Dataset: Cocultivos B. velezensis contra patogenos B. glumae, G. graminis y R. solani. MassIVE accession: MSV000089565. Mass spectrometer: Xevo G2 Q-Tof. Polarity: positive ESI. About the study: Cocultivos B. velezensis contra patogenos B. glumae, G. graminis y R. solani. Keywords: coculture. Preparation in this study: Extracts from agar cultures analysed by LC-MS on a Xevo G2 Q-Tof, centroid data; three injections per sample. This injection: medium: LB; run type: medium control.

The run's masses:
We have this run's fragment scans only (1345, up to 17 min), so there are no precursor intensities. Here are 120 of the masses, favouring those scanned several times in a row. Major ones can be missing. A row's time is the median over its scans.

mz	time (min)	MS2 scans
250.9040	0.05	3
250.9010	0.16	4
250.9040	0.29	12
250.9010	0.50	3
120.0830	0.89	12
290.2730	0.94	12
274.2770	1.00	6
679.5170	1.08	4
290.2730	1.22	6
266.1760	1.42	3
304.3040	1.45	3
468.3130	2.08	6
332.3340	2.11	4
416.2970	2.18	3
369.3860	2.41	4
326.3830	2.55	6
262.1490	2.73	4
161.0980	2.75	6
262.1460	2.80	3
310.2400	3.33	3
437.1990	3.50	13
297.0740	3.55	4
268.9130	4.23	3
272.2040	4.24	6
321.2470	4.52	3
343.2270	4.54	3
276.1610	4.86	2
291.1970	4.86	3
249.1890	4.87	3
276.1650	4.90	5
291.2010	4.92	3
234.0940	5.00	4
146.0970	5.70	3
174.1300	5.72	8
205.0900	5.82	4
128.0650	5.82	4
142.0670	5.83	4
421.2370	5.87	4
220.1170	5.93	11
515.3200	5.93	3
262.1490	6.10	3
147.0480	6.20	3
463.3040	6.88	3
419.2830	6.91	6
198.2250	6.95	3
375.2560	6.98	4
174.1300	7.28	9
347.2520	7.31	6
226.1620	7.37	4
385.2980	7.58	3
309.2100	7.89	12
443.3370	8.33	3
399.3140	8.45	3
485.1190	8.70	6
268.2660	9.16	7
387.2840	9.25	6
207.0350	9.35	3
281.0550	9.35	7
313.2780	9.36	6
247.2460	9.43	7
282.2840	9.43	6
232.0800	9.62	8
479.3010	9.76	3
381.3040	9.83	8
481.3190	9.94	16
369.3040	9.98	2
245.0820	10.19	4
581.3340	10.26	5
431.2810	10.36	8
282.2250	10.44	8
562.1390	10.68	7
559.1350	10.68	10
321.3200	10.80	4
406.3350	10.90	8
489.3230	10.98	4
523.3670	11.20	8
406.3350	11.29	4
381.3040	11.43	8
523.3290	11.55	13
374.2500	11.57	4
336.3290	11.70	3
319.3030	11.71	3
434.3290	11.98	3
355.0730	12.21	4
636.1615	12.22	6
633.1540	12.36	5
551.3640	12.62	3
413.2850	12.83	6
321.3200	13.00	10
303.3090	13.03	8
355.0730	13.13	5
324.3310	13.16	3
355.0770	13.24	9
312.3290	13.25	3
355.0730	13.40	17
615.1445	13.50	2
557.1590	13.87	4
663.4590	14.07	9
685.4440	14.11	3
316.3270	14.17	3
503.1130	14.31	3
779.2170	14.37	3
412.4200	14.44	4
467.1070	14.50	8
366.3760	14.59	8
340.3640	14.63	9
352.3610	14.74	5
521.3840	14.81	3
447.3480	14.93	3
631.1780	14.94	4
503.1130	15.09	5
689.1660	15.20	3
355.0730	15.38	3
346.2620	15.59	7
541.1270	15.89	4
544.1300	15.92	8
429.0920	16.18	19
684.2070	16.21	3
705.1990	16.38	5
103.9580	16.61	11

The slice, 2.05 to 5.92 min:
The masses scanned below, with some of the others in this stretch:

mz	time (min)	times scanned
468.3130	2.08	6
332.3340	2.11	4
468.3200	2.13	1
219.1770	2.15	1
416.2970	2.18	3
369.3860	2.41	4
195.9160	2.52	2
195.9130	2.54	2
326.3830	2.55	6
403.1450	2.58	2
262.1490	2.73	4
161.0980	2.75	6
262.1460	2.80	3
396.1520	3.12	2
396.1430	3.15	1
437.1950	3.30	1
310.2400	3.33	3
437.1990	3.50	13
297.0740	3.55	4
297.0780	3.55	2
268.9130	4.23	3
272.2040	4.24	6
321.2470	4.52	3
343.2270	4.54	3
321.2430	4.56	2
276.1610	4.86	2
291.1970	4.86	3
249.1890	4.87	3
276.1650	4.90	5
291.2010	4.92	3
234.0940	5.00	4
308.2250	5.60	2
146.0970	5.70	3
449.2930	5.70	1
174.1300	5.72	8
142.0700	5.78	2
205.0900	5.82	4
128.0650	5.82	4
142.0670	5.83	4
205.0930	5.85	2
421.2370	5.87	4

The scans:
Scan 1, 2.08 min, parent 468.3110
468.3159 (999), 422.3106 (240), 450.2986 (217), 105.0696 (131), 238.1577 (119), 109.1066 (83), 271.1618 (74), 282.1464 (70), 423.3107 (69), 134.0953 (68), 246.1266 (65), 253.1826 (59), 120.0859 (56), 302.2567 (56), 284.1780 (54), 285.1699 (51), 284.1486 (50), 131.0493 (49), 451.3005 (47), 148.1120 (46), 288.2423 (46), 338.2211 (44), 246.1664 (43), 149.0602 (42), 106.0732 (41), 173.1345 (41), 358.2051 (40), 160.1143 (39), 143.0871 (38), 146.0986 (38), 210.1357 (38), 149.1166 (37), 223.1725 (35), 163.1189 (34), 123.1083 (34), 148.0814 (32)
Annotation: Neutral losses: H2O to 450.2986. Low-mass fragments fit 173.1345 C13H17+, 143.0871 C11H11+. Formula: undetermined. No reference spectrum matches.

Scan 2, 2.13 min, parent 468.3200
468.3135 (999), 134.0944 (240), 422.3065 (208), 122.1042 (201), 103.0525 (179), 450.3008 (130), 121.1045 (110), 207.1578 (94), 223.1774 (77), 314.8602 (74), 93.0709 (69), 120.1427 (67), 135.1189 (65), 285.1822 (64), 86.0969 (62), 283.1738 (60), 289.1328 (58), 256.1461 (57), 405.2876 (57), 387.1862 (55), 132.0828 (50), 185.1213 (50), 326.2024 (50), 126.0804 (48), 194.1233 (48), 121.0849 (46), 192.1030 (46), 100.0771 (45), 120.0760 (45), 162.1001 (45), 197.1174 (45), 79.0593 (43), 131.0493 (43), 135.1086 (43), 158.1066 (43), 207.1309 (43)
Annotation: Low-mass fragments fit 100.0771 C5H10NO+, 93.0709 C7H9+, 86.0969 C5H12N+. Formula: undetermined. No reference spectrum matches.

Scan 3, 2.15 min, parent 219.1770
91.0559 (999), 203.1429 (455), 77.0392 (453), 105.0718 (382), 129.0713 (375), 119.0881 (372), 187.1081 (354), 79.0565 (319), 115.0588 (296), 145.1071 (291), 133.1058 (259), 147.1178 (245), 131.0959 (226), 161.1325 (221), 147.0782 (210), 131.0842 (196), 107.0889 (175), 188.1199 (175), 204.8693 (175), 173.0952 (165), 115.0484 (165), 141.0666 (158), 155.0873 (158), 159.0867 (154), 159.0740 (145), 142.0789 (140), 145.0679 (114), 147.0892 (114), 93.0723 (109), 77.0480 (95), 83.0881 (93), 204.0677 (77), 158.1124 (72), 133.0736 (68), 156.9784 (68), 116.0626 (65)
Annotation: Tentative composition C15H23O+. Some main peaks are unassigned, so the spectrum may be mixed.

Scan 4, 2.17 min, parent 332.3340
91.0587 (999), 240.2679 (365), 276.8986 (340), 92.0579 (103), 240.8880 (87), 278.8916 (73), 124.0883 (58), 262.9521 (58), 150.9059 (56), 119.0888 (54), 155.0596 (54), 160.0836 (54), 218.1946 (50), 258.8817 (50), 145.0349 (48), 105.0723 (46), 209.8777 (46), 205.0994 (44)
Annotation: Ion formula C23H42N+; adduct and structure open. This scan alone may not settle the call. Some main peaks are unassigned, so the spectrum may be mixed.

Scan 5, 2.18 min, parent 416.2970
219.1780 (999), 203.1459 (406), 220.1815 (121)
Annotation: Tentative composition C29H38NO+. Some main peaks are unassigned, so the spectrum may be mixed.

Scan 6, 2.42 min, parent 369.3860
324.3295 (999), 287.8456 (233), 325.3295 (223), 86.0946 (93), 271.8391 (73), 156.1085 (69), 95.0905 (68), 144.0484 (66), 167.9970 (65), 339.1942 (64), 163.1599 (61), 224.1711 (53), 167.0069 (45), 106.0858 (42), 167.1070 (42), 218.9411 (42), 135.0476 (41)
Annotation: Tentative composition C23H49N2O+.
Candidates for C23H48N2O [M+H]+, with the chance of each: Stearamidopropyl dimethylamine, CCCCCCCCCCCCCCCCCC(=O)NCCCN(C)C: 0.46 | N-[3-(dimethylamino)propyl]-16-methylheptadecanamide, CC(C)CCCCCCCCCCCCCCC(=O)NCCCN(C)C: 0.11 | other: 0.43
Peak formulas, by exact mass: 324.3295 C21H42NO+ (C2H7N lost)

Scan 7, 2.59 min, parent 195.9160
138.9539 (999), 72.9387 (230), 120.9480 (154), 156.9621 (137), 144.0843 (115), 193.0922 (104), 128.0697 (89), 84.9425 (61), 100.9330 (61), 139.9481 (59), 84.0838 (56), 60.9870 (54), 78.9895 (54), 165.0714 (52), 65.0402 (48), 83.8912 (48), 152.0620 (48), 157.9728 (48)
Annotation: Reads as inorganic or metal-containing ion.

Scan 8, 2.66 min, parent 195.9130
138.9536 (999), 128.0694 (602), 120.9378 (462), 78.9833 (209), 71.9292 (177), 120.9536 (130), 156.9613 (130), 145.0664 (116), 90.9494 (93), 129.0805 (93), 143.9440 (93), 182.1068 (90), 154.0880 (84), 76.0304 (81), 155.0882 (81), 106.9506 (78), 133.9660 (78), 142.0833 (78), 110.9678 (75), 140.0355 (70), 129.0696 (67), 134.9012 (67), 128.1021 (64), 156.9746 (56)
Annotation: Formula: undetermined. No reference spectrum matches.

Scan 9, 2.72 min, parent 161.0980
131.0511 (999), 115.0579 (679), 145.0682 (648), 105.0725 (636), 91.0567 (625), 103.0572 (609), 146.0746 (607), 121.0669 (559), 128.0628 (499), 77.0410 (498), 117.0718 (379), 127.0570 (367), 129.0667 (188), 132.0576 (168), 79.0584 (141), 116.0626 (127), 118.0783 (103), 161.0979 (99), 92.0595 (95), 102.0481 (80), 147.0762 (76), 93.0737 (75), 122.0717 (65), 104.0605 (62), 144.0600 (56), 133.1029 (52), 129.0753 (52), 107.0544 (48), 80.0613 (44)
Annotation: Tentative composition C11H13O+. This scan alone may not settle the call. Some main peaks are unassigned, so the spectrum may be mixed.

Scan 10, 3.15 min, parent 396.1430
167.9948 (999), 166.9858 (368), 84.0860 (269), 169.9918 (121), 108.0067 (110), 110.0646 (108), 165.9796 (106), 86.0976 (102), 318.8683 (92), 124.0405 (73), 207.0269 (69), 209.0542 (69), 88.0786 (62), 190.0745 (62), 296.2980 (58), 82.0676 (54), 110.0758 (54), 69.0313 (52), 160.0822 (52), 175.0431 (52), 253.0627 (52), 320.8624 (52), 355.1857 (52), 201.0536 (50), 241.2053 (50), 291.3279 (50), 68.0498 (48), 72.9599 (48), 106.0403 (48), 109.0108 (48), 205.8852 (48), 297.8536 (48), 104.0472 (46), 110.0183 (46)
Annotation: Low-mass fragments fit 124.0405 C6H6NO2+, 86.0976 C5H12N+. Formula: undetermined. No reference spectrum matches.

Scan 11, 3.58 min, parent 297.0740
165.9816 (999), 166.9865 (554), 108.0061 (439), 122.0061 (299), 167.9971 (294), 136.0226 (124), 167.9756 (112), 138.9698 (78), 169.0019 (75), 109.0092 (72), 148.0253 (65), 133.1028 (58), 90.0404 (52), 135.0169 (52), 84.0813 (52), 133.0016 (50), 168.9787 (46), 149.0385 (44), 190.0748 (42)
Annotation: Low-mass fragments fit 84.0813 C5H10N+. Formula: undetermined. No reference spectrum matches.

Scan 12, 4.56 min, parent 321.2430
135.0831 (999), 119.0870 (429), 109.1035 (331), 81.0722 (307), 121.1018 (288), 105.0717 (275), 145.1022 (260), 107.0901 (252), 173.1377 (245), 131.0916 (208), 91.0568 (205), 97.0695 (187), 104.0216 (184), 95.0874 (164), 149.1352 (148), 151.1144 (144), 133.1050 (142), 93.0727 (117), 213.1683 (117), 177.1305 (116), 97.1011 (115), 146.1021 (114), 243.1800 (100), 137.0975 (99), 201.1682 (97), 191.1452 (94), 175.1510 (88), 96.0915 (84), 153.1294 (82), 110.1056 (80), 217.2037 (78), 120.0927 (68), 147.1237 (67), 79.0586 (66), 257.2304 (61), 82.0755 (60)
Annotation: Low-mass fragments fit 145.1022 C11H13+, 137.0975 C9H13O+, 121.1018 C9H13+, 119.0870 C9H11+. Formula: undetermined. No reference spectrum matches.

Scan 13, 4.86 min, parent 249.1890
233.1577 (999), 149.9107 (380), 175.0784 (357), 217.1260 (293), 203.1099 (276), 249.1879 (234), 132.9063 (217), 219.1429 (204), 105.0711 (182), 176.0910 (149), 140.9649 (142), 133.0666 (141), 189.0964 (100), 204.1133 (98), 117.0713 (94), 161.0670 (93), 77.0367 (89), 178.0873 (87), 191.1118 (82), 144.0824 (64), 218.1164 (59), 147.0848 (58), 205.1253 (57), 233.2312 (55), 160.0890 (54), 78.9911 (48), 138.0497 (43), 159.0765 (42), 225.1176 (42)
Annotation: Formula: undetermined. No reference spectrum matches.

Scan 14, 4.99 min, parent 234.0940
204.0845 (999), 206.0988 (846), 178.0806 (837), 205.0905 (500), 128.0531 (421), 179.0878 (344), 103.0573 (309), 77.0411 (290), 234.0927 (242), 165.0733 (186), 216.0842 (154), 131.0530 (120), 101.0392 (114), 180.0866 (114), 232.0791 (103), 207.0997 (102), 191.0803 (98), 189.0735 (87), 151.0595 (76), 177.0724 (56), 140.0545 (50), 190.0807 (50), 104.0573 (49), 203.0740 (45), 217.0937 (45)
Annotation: Tentative composition C16H12NO+. This spectrum alone may not be enough to confirm it.

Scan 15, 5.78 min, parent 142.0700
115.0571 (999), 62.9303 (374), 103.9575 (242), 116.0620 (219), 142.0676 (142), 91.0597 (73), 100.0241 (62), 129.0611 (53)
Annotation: Tentative composition C7H12NS+.

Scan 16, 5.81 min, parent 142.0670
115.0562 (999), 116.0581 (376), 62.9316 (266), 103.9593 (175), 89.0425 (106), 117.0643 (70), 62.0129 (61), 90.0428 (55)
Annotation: Tentative composition C10H8N+. This spectrum alone may not be enough to confirm it. Some main peaks are unassigned, so the spectrum may be mixed.

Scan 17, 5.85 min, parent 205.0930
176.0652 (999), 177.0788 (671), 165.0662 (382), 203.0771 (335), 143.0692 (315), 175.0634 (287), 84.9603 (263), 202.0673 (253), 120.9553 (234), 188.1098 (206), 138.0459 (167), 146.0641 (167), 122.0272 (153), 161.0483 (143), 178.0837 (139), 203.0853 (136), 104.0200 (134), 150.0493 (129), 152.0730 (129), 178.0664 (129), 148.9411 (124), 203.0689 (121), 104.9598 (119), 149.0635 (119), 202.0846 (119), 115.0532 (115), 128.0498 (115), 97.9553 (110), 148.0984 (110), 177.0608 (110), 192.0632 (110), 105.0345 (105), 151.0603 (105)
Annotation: Neutral losses: C2H4 to 177.0608, 3 H2O to 151.0603. Formula: undetermined. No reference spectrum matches.

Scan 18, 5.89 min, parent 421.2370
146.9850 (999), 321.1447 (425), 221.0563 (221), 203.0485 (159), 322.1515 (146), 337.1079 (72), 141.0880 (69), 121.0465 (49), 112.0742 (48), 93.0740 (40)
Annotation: Likely formula C18H39O7P ([M+Na]+, ion C18H39NaO7P+). Likely class: Organic phosphoric acids and derivatives.
Candidates for C18H39O7P [M+Na]+, with the chance of each: Tri(butoxyethyl)phosphate, CCCCOCCOP(=O)(OCCOCCCC)OCCOCCCC: 0.17 | other: 0.83
Peak formulas, by exact mass: 321.1447 C12H27NaO6P+ | 221.0563 C6H15NaO5P+ | 146.9850 C4H4O4P+

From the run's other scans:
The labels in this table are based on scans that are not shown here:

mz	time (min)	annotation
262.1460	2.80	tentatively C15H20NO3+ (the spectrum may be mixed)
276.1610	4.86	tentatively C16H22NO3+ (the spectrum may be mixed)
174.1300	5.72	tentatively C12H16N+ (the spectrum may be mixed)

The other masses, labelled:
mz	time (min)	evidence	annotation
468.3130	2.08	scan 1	unassigned
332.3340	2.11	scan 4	probably C23H42N+ (the spectrum may be mixed)
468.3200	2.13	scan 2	unassigned
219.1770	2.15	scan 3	tentatively C15H23O+ (the spectrum may be mixed)
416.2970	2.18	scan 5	tentatively C29H38NO+ (the spectrum may be mixed)
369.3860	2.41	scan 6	tentatively C23H49N2O+
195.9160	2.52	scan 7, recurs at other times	probably an inorganic or metal-containing ion (perhaps background, or a peak's tail)
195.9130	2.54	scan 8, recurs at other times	unassigned (perhaps background, or a peak's tail)
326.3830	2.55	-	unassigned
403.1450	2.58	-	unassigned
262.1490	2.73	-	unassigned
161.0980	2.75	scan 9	tentatively C11H13O+ (the spectrum may be mixed)
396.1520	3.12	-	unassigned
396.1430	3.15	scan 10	unassigned
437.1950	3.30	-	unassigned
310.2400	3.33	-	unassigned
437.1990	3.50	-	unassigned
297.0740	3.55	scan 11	unassigned
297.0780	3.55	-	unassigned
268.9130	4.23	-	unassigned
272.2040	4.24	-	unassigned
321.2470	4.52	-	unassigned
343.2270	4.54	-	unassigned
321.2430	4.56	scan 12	unassigned
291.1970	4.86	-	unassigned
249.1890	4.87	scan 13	unassigned
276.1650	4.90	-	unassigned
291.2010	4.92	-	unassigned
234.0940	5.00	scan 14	tentatively C16H12NO+
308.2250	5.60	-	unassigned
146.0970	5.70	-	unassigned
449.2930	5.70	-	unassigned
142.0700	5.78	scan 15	tentatively C7H12NS+
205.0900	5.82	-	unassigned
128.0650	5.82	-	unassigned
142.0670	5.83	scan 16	tentatively C10H8N+ (the spectrum may be mixed)
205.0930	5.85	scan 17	unassigned
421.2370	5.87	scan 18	probably C18H39O7P [M+Na]+